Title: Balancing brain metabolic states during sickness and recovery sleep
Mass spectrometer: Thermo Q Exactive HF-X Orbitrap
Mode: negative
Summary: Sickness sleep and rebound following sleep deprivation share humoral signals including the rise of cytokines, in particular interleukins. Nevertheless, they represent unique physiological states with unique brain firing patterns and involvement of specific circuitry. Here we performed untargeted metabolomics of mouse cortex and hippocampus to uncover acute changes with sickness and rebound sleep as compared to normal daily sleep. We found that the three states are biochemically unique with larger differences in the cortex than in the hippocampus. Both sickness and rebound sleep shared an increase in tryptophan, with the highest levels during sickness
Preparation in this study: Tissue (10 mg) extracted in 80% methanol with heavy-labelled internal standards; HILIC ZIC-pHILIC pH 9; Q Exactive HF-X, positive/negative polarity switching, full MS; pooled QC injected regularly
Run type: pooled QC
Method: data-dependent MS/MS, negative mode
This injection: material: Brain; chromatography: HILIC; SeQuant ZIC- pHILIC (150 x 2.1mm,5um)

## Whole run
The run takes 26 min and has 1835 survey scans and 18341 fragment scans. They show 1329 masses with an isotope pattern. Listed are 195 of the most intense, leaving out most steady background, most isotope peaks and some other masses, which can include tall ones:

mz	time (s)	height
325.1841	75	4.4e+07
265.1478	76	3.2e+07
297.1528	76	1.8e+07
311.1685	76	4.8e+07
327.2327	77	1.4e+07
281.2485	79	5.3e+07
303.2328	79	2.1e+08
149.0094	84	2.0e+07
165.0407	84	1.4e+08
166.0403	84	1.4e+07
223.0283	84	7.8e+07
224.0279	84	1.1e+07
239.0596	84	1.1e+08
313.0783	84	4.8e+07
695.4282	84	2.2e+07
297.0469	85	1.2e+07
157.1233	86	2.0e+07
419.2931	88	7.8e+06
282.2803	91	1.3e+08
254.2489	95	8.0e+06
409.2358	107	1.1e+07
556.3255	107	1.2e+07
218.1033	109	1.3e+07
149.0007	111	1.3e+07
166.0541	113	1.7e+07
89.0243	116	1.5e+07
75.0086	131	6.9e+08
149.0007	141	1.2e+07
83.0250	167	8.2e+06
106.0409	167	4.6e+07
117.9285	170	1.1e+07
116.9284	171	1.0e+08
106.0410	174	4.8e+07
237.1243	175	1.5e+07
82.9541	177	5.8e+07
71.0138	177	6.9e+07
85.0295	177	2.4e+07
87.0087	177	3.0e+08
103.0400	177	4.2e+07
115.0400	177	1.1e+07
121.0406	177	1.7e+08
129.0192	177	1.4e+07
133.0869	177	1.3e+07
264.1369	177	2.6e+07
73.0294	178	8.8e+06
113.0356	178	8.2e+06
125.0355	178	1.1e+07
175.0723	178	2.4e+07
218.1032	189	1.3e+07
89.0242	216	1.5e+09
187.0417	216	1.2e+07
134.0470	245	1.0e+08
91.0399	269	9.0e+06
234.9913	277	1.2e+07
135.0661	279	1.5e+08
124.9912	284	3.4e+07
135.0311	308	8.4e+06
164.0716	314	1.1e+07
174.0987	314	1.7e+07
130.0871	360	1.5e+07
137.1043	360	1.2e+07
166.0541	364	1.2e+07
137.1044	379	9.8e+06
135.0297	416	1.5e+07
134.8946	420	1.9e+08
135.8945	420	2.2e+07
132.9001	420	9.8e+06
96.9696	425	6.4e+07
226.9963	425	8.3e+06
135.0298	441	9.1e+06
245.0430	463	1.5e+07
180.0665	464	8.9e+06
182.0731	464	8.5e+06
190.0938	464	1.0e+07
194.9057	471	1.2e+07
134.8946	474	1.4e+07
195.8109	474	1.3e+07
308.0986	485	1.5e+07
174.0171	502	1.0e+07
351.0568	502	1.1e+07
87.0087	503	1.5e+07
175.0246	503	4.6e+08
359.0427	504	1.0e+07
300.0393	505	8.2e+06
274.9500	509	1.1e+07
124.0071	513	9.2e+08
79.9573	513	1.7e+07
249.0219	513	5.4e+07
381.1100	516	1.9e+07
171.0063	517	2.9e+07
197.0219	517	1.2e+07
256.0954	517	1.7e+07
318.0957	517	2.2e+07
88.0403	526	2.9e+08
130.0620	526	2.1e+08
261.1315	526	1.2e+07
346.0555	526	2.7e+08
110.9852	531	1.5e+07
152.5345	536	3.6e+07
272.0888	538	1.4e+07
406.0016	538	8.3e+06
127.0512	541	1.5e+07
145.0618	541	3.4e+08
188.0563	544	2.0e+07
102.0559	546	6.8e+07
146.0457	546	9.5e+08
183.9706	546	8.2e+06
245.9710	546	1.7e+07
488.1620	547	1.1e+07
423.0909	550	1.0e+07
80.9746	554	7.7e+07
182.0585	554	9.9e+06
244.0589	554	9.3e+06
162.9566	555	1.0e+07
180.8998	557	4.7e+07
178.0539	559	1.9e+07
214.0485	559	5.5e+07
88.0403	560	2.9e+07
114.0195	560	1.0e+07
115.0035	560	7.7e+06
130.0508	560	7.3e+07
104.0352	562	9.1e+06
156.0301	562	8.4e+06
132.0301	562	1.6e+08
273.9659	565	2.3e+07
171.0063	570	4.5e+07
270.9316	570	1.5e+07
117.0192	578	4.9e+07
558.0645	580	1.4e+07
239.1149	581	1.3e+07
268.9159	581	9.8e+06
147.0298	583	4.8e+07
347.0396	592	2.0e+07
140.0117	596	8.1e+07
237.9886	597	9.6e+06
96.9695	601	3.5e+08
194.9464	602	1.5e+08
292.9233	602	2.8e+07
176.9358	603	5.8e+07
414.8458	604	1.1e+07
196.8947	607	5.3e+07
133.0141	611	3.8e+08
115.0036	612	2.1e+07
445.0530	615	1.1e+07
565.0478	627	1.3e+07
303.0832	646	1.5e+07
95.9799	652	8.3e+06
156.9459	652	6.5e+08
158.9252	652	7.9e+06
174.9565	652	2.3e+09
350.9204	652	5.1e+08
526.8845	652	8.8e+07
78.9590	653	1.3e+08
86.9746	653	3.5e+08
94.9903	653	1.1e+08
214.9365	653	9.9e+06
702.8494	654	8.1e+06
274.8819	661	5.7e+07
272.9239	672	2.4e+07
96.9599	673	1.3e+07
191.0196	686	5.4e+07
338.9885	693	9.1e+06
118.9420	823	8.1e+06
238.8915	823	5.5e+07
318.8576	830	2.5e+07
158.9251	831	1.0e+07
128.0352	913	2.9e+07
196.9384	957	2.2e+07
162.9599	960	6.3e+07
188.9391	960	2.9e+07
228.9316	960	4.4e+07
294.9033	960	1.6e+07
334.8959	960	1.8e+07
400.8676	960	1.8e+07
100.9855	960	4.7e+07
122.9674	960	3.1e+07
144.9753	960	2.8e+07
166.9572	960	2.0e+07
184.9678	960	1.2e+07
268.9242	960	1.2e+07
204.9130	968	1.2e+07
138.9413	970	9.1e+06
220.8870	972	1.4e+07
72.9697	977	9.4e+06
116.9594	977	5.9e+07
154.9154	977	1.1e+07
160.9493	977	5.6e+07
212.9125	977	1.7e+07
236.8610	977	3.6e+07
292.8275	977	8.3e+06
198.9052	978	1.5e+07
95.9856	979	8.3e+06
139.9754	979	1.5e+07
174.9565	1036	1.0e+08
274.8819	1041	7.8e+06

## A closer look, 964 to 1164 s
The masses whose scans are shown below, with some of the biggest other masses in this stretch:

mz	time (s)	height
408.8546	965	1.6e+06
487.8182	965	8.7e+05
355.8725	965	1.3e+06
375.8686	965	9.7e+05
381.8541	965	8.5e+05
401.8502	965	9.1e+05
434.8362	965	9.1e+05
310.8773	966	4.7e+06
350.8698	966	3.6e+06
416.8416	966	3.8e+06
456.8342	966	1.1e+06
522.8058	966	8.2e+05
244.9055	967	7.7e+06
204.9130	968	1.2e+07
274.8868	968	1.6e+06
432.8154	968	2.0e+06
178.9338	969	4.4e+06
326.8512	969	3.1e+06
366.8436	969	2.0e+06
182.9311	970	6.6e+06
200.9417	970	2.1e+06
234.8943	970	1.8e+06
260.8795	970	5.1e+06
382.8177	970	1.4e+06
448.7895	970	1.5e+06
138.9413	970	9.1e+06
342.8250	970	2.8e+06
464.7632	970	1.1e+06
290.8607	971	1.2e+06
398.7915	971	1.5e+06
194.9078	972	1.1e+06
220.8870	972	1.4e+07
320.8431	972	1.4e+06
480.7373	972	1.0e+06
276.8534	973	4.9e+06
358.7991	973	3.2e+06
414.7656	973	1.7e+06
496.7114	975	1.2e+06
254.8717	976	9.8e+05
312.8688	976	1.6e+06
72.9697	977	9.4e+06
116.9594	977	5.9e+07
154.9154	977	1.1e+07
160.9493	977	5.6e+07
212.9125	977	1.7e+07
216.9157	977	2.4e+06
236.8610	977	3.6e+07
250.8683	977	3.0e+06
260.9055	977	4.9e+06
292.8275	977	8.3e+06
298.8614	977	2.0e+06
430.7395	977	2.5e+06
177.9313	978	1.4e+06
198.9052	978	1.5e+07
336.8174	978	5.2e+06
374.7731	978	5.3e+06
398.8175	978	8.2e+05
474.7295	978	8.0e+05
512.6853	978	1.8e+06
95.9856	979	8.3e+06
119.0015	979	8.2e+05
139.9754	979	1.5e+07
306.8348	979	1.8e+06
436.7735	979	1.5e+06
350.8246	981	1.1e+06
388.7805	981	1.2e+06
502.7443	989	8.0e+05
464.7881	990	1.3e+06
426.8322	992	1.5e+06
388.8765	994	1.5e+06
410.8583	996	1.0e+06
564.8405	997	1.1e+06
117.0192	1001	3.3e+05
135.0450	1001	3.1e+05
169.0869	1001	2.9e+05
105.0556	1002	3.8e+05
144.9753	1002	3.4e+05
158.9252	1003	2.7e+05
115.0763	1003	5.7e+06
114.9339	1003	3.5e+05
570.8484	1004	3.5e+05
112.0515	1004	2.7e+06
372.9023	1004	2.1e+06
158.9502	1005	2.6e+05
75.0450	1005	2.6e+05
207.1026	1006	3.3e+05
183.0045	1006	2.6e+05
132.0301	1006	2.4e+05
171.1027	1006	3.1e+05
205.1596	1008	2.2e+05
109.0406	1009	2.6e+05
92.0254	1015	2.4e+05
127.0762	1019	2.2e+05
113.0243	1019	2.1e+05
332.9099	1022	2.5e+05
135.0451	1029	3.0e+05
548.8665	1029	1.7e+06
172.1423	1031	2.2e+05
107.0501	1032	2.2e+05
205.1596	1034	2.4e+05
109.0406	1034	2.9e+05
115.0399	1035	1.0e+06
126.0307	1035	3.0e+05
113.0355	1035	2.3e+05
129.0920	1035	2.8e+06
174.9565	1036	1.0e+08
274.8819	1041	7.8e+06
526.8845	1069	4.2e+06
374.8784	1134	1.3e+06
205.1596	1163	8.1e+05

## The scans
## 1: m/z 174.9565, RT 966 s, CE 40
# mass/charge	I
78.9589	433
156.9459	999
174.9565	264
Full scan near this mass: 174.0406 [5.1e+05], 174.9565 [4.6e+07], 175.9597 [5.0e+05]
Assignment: [M-H]- of CH6O6P2, probably Medronic acid, O=P(O)(O)CP(=O)(O)O. Confidence 0.81. Likely class: Organic phosphonic acids and derivatives.
Chance of each structure for CH6O6P2 [M-H]-:
- Medronic acid, O=P(O)(O)CP(=O)(O)O, p=0.81
- not listed, p=0.19
Assigned peaks:
- 78.9589: O3P- metaphosphate
- 156.9459: CH3O5P2- (loss of H2O)
- 174.9565: CH5O6P2- (precursor)

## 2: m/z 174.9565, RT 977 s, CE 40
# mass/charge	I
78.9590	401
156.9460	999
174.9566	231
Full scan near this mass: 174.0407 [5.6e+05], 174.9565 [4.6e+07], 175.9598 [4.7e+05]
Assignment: [M-H]- of CH6O6P2, probably Medronic acid, O=P(O)(O)CP(=O)(O)O. Confidence 0.81. Likely class: Organic phosphonic acids and derivatives.
Chance of each structure for CH6O6P2 [M-H]-:
- Medronic acid, O=P(O)(O)CP(=O)(O)O, p=0.81
- not listed, p=0.19
Assigned peaks:
- 78.9590: O3P- metaphosphate
- 156.9460: CH3O5P2- (loss of H2O)
- 174.9566: CH5O6P2- (precursor)

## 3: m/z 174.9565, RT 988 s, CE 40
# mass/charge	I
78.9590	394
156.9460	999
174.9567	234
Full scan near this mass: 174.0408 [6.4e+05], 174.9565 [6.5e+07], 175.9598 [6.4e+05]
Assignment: [M-H]- of CH6O6P2, probably Medronic acid, O=P(O)(O)CP(=O)(O)O. Confidence 0.81. Likely class: Organic phosphonic acids and derivatives.
Chance of each structure for CH6O6P2 [M-H]-:
- Medronic acid, O=P(O)(O)CP(=O)(O)O, p=0.81
- not listed, p=0.19
Assigned peaks:
- 78.9590: O3P- metaphosphate
- 156.9460: CH3O5P2- (loss of H2O)
- 174.9567: CH5O6P2- (precursor)

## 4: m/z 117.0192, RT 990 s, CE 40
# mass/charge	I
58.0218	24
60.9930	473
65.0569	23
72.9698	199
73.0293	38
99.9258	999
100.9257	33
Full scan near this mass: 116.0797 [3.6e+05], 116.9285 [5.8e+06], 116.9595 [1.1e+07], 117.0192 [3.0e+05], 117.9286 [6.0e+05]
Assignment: Tentative composition C4H5O4-. The spectrum may be mixed.

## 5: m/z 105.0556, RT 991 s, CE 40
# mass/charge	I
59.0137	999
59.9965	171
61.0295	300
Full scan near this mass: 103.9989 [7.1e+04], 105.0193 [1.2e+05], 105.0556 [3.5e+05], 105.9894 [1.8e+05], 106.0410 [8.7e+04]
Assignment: Tentatively Diethylene glycol, OCCOCCO or a related isomer (C4H10O3, [M-H]-). Confidence 0.51. Likely class: Organooxygen compounds.
Chance of each structure for C4H10O3 [M-H]-:
- Diethylene glycol, OCCOCCO, p=0.46
- not listed, p=0.54
Assigned peaks:
- 59.0137: C2H3O2- (loss of C2H6O)
- 61.0295: C2H5O2- (loss of C2H4O)

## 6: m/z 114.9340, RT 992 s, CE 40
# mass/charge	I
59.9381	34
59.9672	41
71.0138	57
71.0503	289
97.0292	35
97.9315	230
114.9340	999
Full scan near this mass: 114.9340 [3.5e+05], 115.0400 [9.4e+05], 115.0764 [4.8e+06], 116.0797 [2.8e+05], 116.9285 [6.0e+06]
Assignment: Unassigned. The spectrum may be mixed.

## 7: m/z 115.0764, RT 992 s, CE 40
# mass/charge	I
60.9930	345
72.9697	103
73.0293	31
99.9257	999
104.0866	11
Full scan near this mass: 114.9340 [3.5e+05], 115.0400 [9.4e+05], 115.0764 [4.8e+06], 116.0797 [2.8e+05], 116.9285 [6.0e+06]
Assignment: Tentative composition C6H11O2-. Some main peaks are unassigned, so the spectrum may be mixed.

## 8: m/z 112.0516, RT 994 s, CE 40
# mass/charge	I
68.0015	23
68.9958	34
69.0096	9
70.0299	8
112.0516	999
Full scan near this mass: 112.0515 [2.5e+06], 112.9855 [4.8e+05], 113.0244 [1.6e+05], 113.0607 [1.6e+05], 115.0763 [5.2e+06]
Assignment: The ion is C4H6N3O-. Confidence 0.99.
Assigned peaks:
- 68.0015: C2N2O-•
- 69.0096: C2HN2O- (loss of C2H5N)
- 70.0299: C3H4NO- (loss of CH2N2)
- 112.0516: C4H6N3O- (precursor)

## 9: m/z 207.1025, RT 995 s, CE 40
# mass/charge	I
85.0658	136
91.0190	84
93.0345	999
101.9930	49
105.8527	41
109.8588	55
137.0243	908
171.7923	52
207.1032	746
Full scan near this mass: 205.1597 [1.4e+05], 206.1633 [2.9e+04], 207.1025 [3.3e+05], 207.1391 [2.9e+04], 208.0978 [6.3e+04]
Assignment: C12H15O3-; most likely C12H16O3 as [M-H]-. No structure assigned. Confidence 0.99. Likely class: Benzene and substituted derivatives.
Chance of each structure for C12H16O3 [M-H]-:
- Isoamyl salicylate, CC(C)CCOC(=O)c1ccccc1O, p=0.35
- Amyl salicylate, CCCCCOC(=O)c1ccccc1O, p=0.21
- 2-methylbutyl 2-hydroxybenzoate, CCC(C)COC(=O)c1ccccc1O, p=0.04
- not listed, p=0.40
Assigned peaks:
- 85.0658: C5H9O- (loss of C7H6O2)
- 93.0345: C6H5O- (loss of C6H10O2)
- 137.0243: C7H5O3- (loss of C5H10)
- 207.1032: C12H15O3- (precursor)

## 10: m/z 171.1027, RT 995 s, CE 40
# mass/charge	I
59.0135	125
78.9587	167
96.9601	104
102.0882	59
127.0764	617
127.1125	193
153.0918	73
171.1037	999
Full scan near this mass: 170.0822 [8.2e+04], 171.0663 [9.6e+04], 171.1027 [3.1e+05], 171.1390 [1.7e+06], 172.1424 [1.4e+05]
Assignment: The ion is C9H15O3-. Confidence 0.99.
Assigned peaks:
- 59.0135: C2H3O2- (loss of C7H12O)
- 127.0764: C7H11O2- (loss of C2H4O)
- 127.1125: C8H15O- (loss of CO2)
- 153.0918: C9H13O2- (loss of H2O)
- 171.1037: C9H15O3- (precursor)

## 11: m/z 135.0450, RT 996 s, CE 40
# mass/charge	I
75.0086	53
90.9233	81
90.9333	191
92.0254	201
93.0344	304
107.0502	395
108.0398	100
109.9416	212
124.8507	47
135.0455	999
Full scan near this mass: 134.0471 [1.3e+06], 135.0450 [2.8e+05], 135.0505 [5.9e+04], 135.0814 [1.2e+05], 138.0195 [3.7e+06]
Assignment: C8H7O2-; most likely C8H8O2 as [M-H]-. No structure assigned. The spectrum may be mixed.

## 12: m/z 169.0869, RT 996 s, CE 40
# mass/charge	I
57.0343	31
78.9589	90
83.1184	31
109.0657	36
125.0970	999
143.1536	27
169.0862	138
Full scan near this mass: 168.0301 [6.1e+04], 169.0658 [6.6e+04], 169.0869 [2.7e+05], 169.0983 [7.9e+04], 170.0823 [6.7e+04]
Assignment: C9H13O3-; most likely C9H14O3 as [M-H]-. No structure assigned. Confidence 0.98.
Chance of each structure for C9H14O3 [M-H]-:
- 1,2,2-trimethyl-4-oxocyclopentane-1-carboxylic acid, CC1(C)CC(=O)CC1(C)C(=O)O, p=0.06
- CC(=O)C1CC(C(=O)O)C1(C)C, p=0.06
- 2,2-dimethyl-4-oxocyclohexane-1-carboxylic acid, CC1(C)CC(=O)CCC1C(=O)O, p=0.03
- not listed, p=0.85
Assigned peaks:
- 125.0970: C8H13O- (loss of CO2)
- 169.0862: C9H13O3- (precursor)

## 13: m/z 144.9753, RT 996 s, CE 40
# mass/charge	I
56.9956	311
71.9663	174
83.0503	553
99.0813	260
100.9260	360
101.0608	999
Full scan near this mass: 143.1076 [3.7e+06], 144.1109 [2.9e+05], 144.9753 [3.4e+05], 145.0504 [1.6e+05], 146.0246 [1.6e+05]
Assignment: Not annotated.

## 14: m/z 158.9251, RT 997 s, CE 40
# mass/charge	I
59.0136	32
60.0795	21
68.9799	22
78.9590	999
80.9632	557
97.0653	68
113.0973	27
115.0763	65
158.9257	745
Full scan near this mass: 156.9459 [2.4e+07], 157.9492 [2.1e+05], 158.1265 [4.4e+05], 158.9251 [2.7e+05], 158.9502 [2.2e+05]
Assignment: Reads as inorganic or metal-containing ion. Confidence 0.80. The spectrum may be mixed.

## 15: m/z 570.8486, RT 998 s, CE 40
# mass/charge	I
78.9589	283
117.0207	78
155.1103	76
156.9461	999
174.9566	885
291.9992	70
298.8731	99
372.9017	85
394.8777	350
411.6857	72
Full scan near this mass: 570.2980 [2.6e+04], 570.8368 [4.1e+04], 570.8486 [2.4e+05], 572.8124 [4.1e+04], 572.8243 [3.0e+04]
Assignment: Reads as inorganic or metal-containing ion. Confidence 0.80.

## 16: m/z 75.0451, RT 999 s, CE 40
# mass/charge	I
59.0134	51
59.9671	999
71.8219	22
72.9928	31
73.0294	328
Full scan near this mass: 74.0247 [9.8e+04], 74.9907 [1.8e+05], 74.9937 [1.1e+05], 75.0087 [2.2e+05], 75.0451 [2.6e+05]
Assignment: C3H7O2-; most likely C3H8O2 as [M-H]-. No structure assigned. The spectrum may be mixed.

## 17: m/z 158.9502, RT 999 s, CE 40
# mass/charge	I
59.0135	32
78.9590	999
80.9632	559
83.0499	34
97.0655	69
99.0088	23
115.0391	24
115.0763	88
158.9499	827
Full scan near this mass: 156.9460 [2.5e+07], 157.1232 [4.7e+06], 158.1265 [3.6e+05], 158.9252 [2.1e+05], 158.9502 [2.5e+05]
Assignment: Reads as inorganic or metal-containing ion. Confidence 0.80. The spectrum may be mixed.

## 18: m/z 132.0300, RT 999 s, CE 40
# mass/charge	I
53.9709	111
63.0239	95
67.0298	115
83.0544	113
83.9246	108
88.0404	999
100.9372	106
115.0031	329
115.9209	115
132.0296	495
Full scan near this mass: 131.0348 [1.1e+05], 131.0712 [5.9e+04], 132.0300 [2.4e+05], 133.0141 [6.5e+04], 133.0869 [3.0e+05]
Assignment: The ion is C4H6NO4-. Confidence 1.00.
Assigned peaks:
- 88.0404: C3H6NO2- (loss of CO2)
- 115.0031: C4H3O4- (loss of NH3)
- 132.0296: C4H6NO4- (precursor)

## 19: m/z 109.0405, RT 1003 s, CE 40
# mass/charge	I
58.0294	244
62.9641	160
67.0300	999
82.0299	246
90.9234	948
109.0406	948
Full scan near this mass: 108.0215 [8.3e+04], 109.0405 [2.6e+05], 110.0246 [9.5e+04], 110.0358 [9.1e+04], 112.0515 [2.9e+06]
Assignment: C5H5N2O-; most likely C5H6N2O as [M-H]-. No structure assigned.

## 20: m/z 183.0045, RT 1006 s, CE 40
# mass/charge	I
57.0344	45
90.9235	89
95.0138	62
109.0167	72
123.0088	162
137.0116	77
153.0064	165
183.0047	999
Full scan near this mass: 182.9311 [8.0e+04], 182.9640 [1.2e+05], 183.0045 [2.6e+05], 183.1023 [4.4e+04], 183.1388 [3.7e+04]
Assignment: C6H3N2O5-; most likely C6H4N2O5 as [M-H]-. No structure assigned. The spectrum may be mixed.

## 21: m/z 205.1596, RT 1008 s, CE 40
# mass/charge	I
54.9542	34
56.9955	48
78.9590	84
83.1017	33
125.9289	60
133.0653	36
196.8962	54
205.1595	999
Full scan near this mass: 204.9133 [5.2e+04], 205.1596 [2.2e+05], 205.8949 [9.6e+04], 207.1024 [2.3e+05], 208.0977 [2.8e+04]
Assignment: Tentative composition C14H21O-. The call may need more than this one scan.

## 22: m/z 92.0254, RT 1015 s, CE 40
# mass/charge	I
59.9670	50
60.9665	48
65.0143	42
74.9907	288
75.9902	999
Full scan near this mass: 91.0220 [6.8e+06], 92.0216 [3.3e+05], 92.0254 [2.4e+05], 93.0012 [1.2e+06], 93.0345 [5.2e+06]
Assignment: The ion is C4H2N3-. Possibly formed in the source. Some main peaks are unassigned, so the spectrum may be mixed. The spectrum may be mixed.

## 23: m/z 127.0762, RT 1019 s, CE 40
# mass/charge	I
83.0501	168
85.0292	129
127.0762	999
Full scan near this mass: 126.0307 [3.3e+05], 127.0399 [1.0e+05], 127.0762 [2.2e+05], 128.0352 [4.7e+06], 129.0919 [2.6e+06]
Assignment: C7H11O2-; most likely C7H12O2 as [M-H]-. No structure assigned. Confidence 0.98.
Assigned peaks:
- 83.0501: C5H7O- (loss of C2H4O)
- 85.0292: C4H5O2- (loss of C3H6)
- 127.0762: C7H11O2- (precursor)

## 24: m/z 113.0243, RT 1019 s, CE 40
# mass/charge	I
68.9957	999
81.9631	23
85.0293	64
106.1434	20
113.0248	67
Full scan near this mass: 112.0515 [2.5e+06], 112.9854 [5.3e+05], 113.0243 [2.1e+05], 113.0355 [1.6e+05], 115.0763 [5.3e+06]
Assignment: C5H5O3-; most likely C5H6O3 as [M-H]-. No structure assigned. Some main peaks are unassigned, so the spectrum may be mixed. The spectrum may be mixed.

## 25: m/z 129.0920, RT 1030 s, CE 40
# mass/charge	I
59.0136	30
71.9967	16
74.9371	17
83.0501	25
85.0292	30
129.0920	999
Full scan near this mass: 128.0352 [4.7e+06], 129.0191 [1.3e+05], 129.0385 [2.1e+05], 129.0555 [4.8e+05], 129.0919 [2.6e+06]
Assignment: C7H13O2-; most likely C7H14O2 as [M-H]-. No structure assigned. Confidence 0.83.
Chance of each structure for C7H14O2 [M-H]-:
- pentyl acetate, CCCCCOC(C)=O, p=0.32
- not listed, p=0.68
Assigned peaks:
- 59.0136: C2H3O2- (loss of C5H10)
- 83.0501: C5H7O- (loss of C2H6O)
- 85.0292: C4H5O2- (loss of C3H8)
- 129.0920: C7H13O2- (precursor)

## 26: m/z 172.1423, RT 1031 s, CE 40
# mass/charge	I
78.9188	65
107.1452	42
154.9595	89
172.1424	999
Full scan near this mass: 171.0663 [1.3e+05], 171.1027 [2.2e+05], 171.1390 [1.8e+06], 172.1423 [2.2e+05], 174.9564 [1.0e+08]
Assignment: The ion is C10H19O2-. What was isolated is the M+1 isotope of that ion.

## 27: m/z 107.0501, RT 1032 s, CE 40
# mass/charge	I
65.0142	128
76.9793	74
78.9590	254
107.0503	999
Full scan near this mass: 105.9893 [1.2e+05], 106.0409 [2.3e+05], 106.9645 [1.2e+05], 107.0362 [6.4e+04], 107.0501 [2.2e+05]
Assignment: The ion is C7H7O-. The spectrum may be mixed.

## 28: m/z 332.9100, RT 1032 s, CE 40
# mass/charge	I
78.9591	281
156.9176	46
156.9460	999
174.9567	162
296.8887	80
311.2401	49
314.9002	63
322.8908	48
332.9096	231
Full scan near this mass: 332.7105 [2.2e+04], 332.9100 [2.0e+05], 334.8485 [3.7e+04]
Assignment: Reads as inorganic or metal-containing ion. Confidence 0.80.

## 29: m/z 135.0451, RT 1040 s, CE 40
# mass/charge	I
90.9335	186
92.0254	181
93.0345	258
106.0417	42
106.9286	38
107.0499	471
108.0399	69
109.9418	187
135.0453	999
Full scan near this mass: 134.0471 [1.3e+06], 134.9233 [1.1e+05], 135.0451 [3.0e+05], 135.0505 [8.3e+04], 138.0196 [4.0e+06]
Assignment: C8H7O2-; most likely C8H8O2 as [M-H]-. No structure assigned. Confidence 0.99. Likely class: Benzene and substituted derivatives.
Chance of each structure for C8H8O2 [M-H]-:
- Phenylacetic acid, O=C(O)Cc1ccccc1, p=0.13
- 2-Hydroxyacetophenone, O=C(CO)c1ccccc1, p=0.13
- 2'-Hydroxyacetophenone, CC(=O)c1ccccc1O, p=0.06
- 3-Hydroxyacetophenone, CC(=O)c1cccc(O)c1, p=0.04
- Methyl benzoate, COC(=O)c1ccccc1, p=0.03
- not listed, p=0.61
Assigned peaks:
- 93.0345: C6H5O- (loss of C2H2O)
- 107.0499: C7H7O- (loss of CO)
- 135.0453: C8H7O2- (precursor)

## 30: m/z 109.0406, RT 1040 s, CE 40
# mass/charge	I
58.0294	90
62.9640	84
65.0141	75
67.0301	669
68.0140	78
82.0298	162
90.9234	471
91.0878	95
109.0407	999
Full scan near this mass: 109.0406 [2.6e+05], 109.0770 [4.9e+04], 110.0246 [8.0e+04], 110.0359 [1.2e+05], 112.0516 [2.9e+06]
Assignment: C5H5N2O-; most likely C5H6N2O as [M-H]-. No structure assigned. Confidence 0.99.
Assigned peaks:
- 65.0141: C3HN2- (loss of C2H4O)
- 67.0301: C3H3N2- (loss of C2H2O)
- 68.0140: C3H2NO- (loss of C2H3N)
- 82.0298: C4H4NO- (loss of HCN)
- 109.0407: C5H5N2O- (precursor)

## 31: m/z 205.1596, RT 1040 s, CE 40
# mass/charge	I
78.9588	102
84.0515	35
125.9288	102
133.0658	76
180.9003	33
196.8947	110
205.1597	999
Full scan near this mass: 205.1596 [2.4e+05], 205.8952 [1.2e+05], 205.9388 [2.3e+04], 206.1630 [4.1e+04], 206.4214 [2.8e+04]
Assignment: Tentative composition C14H21O-. The call may need more than this one scan.

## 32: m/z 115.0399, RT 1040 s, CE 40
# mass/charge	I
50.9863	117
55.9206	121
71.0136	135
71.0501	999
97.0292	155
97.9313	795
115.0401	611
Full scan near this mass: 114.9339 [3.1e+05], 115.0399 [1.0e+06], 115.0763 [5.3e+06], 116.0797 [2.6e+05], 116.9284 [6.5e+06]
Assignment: C5H7O3-; most likely C5H8O3 as [M-H]-. No structure assigned. Confidence 0.93.
Chance of each structure for C5H8O3 [M-H]-:
- 5-oxopentanoate, O=CCCCC(=O)O, p=0.26
- 6-hydroxyoxan-2-one, O=C1CCCC(O)O1, p=0.03
- not listed, p=0.71
Assigned peaks:
- 71.0136: C3H3O2- (loss of C2H4O)
- 71.0501: C4H7O- (loss of CO2)
- 97.0292: C5H5O2- (loss of H2O)
- 115.0401: C5H7O3- (precursor)

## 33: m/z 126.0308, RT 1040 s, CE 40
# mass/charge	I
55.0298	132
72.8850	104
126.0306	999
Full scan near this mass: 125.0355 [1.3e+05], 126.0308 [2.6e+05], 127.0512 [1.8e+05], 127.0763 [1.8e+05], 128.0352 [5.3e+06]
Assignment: C4H4N3O2-; most likely C4H5N3O2 as [M-H]-. No structure assigned. A better scan would help confirm this. Confidence 0.89.
Chance of each structure for C4H5N3O2 [M-H]-:
- 5-Aminouracil, Nc1c[nH]c(=O)[nH]c1=O, p=0.10
- 6-Azathymine, Cc1n[nH]c(=O)[nH]c1=O, p=0.06
- not listed, p=0.84
Assigned peaks:
- 55.0298: C2H3N2- (loss of C2HNO2)
- 126.0306: C4H4N3O2- (precursor)

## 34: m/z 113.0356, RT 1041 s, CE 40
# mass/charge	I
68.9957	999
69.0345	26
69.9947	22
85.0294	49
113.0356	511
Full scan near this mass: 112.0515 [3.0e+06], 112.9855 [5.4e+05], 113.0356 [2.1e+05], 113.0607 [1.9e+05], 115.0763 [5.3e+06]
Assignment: C4H5N2O2-; most likely C4H6N2O2 as [M-H]-. No structure assigned. Some main peaks are unassigned, so the spectrum may be mixed. The spectrum may be mixed.

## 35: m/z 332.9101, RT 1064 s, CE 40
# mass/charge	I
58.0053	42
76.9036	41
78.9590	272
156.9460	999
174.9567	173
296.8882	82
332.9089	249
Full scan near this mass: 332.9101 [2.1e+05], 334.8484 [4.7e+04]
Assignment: Reads as inorganic or metal-containing ion. Confidence 0.80.

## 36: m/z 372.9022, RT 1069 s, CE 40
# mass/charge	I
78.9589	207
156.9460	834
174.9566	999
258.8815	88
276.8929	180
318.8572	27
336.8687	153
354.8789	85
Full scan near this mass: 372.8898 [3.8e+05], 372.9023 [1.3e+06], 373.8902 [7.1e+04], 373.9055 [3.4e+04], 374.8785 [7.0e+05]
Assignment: Reads as inorganic or metal-containing ion. Confidence 0.80.

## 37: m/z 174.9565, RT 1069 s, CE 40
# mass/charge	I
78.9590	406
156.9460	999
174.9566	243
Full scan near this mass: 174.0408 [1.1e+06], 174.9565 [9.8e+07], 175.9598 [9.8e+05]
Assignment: [M-H]- of CH6O6P2, probably Medronic acid, O=P(O)(O)CP(=O)(O)O. Confidence 0.81. Likely class: Organic phosphonic acids and derivatives.
Chance of each structure for CH6O6P2 [M-H]-:
- Medronic acid, O=P(O)(O)CP(=O)(O)O, p=0.81
- not listed, p=0.19
Assigned peaks:
- 78.9590: O3P- metaphosphate
- 156.9460: CH3O5P2- (loss of H2O)
- 174.9566: CH5O6P2- (precursor)

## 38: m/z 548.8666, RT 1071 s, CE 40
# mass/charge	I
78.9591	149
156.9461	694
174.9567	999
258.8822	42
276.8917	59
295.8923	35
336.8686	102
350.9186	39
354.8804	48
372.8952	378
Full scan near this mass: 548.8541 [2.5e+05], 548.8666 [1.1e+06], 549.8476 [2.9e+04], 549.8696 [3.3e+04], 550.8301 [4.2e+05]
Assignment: Reads as inorganic or metal-containing ion. Confidence 0.80.

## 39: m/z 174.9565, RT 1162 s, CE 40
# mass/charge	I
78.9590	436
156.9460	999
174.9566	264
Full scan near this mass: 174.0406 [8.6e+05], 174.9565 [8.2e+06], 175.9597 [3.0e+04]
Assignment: [M-H]- of CH6O6P2, probably Medronic acid, O=P(O)(O)CP(=O)(O)O. Confidence 0.81. Likely class: Organic phosphonic acids and derivatives.
Chance of each structure for CH6O6P2 [M-H]-:
- Medronic acid, O=P(O)(O)CP(=O)(O)O, p=0.81
- not listed, p=0.19
Assigned peaks:
- 78.9590: O3P- metaphosphate
- 156.9460: CH3O5P2- (loss of H2O)
- 174.9566: CH5O6P2- (precursor)

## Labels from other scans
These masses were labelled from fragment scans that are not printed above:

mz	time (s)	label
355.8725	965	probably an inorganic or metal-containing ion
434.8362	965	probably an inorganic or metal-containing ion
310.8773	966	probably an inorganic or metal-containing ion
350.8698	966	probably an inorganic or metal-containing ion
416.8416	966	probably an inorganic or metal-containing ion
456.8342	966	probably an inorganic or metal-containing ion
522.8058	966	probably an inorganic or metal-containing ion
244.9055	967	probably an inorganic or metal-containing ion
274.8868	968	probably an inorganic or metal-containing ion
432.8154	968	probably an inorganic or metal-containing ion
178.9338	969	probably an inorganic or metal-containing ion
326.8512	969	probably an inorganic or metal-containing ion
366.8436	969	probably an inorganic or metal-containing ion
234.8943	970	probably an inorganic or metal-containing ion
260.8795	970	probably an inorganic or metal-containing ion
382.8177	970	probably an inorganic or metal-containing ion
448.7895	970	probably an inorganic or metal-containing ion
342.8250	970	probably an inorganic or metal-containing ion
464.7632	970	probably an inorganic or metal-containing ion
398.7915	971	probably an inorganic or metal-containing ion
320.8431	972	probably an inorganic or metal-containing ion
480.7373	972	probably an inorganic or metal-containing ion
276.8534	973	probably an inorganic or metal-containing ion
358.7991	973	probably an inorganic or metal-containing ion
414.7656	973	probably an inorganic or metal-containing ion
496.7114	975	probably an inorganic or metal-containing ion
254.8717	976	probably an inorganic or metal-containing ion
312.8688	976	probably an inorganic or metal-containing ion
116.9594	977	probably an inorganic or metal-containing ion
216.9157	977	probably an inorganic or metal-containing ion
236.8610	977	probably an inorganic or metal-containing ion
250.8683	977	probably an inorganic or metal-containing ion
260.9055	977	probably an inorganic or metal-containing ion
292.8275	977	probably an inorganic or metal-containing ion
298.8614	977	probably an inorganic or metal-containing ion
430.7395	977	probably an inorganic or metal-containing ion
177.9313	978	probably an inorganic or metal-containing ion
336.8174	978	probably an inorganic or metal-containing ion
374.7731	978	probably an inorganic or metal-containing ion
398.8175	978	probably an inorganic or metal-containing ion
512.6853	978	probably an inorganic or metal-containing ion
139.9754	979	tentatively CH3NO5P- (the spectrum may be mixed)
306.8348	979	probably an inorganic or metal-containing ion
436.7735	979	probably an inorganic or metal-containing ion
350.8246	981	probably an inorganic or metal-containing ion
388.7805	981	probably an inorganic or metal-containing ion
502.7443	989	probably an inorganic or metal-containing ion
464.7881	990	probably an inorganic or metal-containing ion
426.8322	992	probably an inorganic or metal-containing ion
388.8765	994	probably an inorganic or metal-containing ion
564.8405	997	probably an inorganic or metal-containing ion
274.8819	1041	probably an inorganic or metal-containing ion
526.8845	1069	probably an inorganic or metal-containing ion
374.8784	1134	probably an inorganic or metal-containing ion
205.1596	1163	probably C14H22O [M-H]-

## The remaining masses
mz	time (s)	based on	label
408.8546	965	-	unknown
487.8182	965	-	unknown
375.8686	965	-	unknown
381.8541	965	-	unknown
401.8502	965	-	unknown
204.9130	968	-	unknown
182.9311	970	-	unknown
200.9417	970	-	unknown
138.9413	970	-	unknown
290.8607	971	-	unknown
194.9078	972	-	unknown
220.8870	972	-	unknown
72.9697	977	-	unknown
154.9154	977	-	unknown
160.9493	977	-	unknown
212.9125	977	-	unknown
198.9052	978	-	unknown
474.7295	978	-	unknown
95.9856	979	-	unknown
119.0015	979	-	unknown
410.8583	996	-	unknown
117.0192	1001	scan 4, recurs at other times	tentatively C4H5O4- (the spectrum may be mixed) (perhaps background, or a peak's tail)
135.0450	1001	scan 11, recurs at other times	probably C8H8O2 [M-H]- (the spectrum may be mixed) (perhaps background, or a peak's tail)
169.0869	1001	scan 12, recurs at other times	probably C9H14O3 [M-H]- (perhaps background, or a peak's tail)
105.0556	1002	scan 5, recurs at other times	tentatively Diethylene glycol or an isomer, C4H10O3 [M-H]-, usually a lab contaminant (perhaps background, or a peak's tail)
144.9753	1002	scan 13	unknown
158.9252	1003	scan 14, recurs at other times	probably an inorganic or metal-containing ion (perhaps background, or a peak's tail)
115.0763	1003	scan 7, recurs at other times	tentatively C6H11O2- (the spectrum may be mixed) (perhaps background, or a peak's tail)
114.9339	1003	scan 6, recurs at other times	unknown (perhaps background, or a peak's tail)
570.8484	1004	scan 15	probably an inorganic or metal-containing ion
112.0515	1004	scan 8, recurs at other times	C4H6N3O- (perhaps background, or a peak's tail)
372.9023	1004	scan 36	probably an inorganic or metal-containing ion
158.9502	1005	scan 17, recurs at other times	probably an inorganic or metal-containing ion (perhaps background, or a peak's tail)
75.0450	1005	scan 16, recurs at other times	probably C3H8O2 [M-H]- (the spectrum may be mixed) (perhaps background, or a peak's tail)
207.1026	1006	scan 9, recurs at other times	probably C12H16O3 [M-H]- (perhaps background, or a peak's tail)
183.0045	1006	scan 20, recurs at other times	probably C6H4N2O5 [M-H]- (the spectrum may be mixed) (perhaps background, or a peak's tail)
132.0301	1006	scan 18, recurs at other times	C4H6NO4- (perhaps background, or a peak's tail)
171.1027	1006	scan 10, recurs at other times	C9H15O3- (perhaps background, or a peak's tail)
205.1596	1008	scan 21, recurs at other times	tentatively C14H21O- (perhaps background, or a peak's tail)
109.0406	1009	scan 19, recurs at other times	probably C5H6N2O [M-H]- (perhaps background, or a peak's tail)
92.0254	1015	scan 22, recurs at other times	probably C4H2N3- (the spectrum may be mixed) (perhaps background, or a peak's tail)
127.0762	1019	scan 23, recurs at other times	probably C7H12O2 [M-H]- (perhaps background, or a peak's tail)
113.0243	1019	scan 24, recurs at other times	probably C5H6O3 [M-H]- (the spectrum may be mixed) (perhaps background, or a peak's tail)
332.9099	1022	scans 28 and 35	probably an inorganic or metal-containing ion
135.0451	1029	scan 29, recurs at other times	probably C8H8O2 [M-H]- (perhaps background, or a peak's tail)
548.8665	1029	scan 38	probably an inorganic or metal-containing ion
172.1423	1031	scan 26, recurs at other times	perhaps an isotope peak of C10H19O2- (perhaps background, or a peak's tail)
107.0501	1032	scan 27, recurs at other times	probably C7H7O- (the spectrum may be mixed) (perhaps background, or a peak's tail)
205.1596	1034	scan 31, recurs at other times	tentatively C14H21O- (perhaps background, or a peak's tail)
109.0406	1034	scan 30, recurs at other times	probably C5H6N2O [M-H]- (perhaps background, or a peak's tail)
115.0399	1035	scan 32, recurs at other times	probably C5H8O3 [M-H]- (perhaps background, or a peak's tail)
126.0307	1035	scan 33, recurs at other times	probably C4H5N3O2 [M-H]- (perhaps background, or a peak's tail)
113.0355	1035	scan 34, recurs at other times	probably C4H6N2O2 [M-H]- (the spectrum may be mixed) (perhaps background, or a peak's tail)
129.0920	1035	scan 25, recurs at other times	probably C7H14O2 [M-H]- (perhaps background, or a peak's tail)
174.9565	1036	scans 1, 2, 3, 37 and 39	likely Medronic acid, CH6O6P2 [M-H]-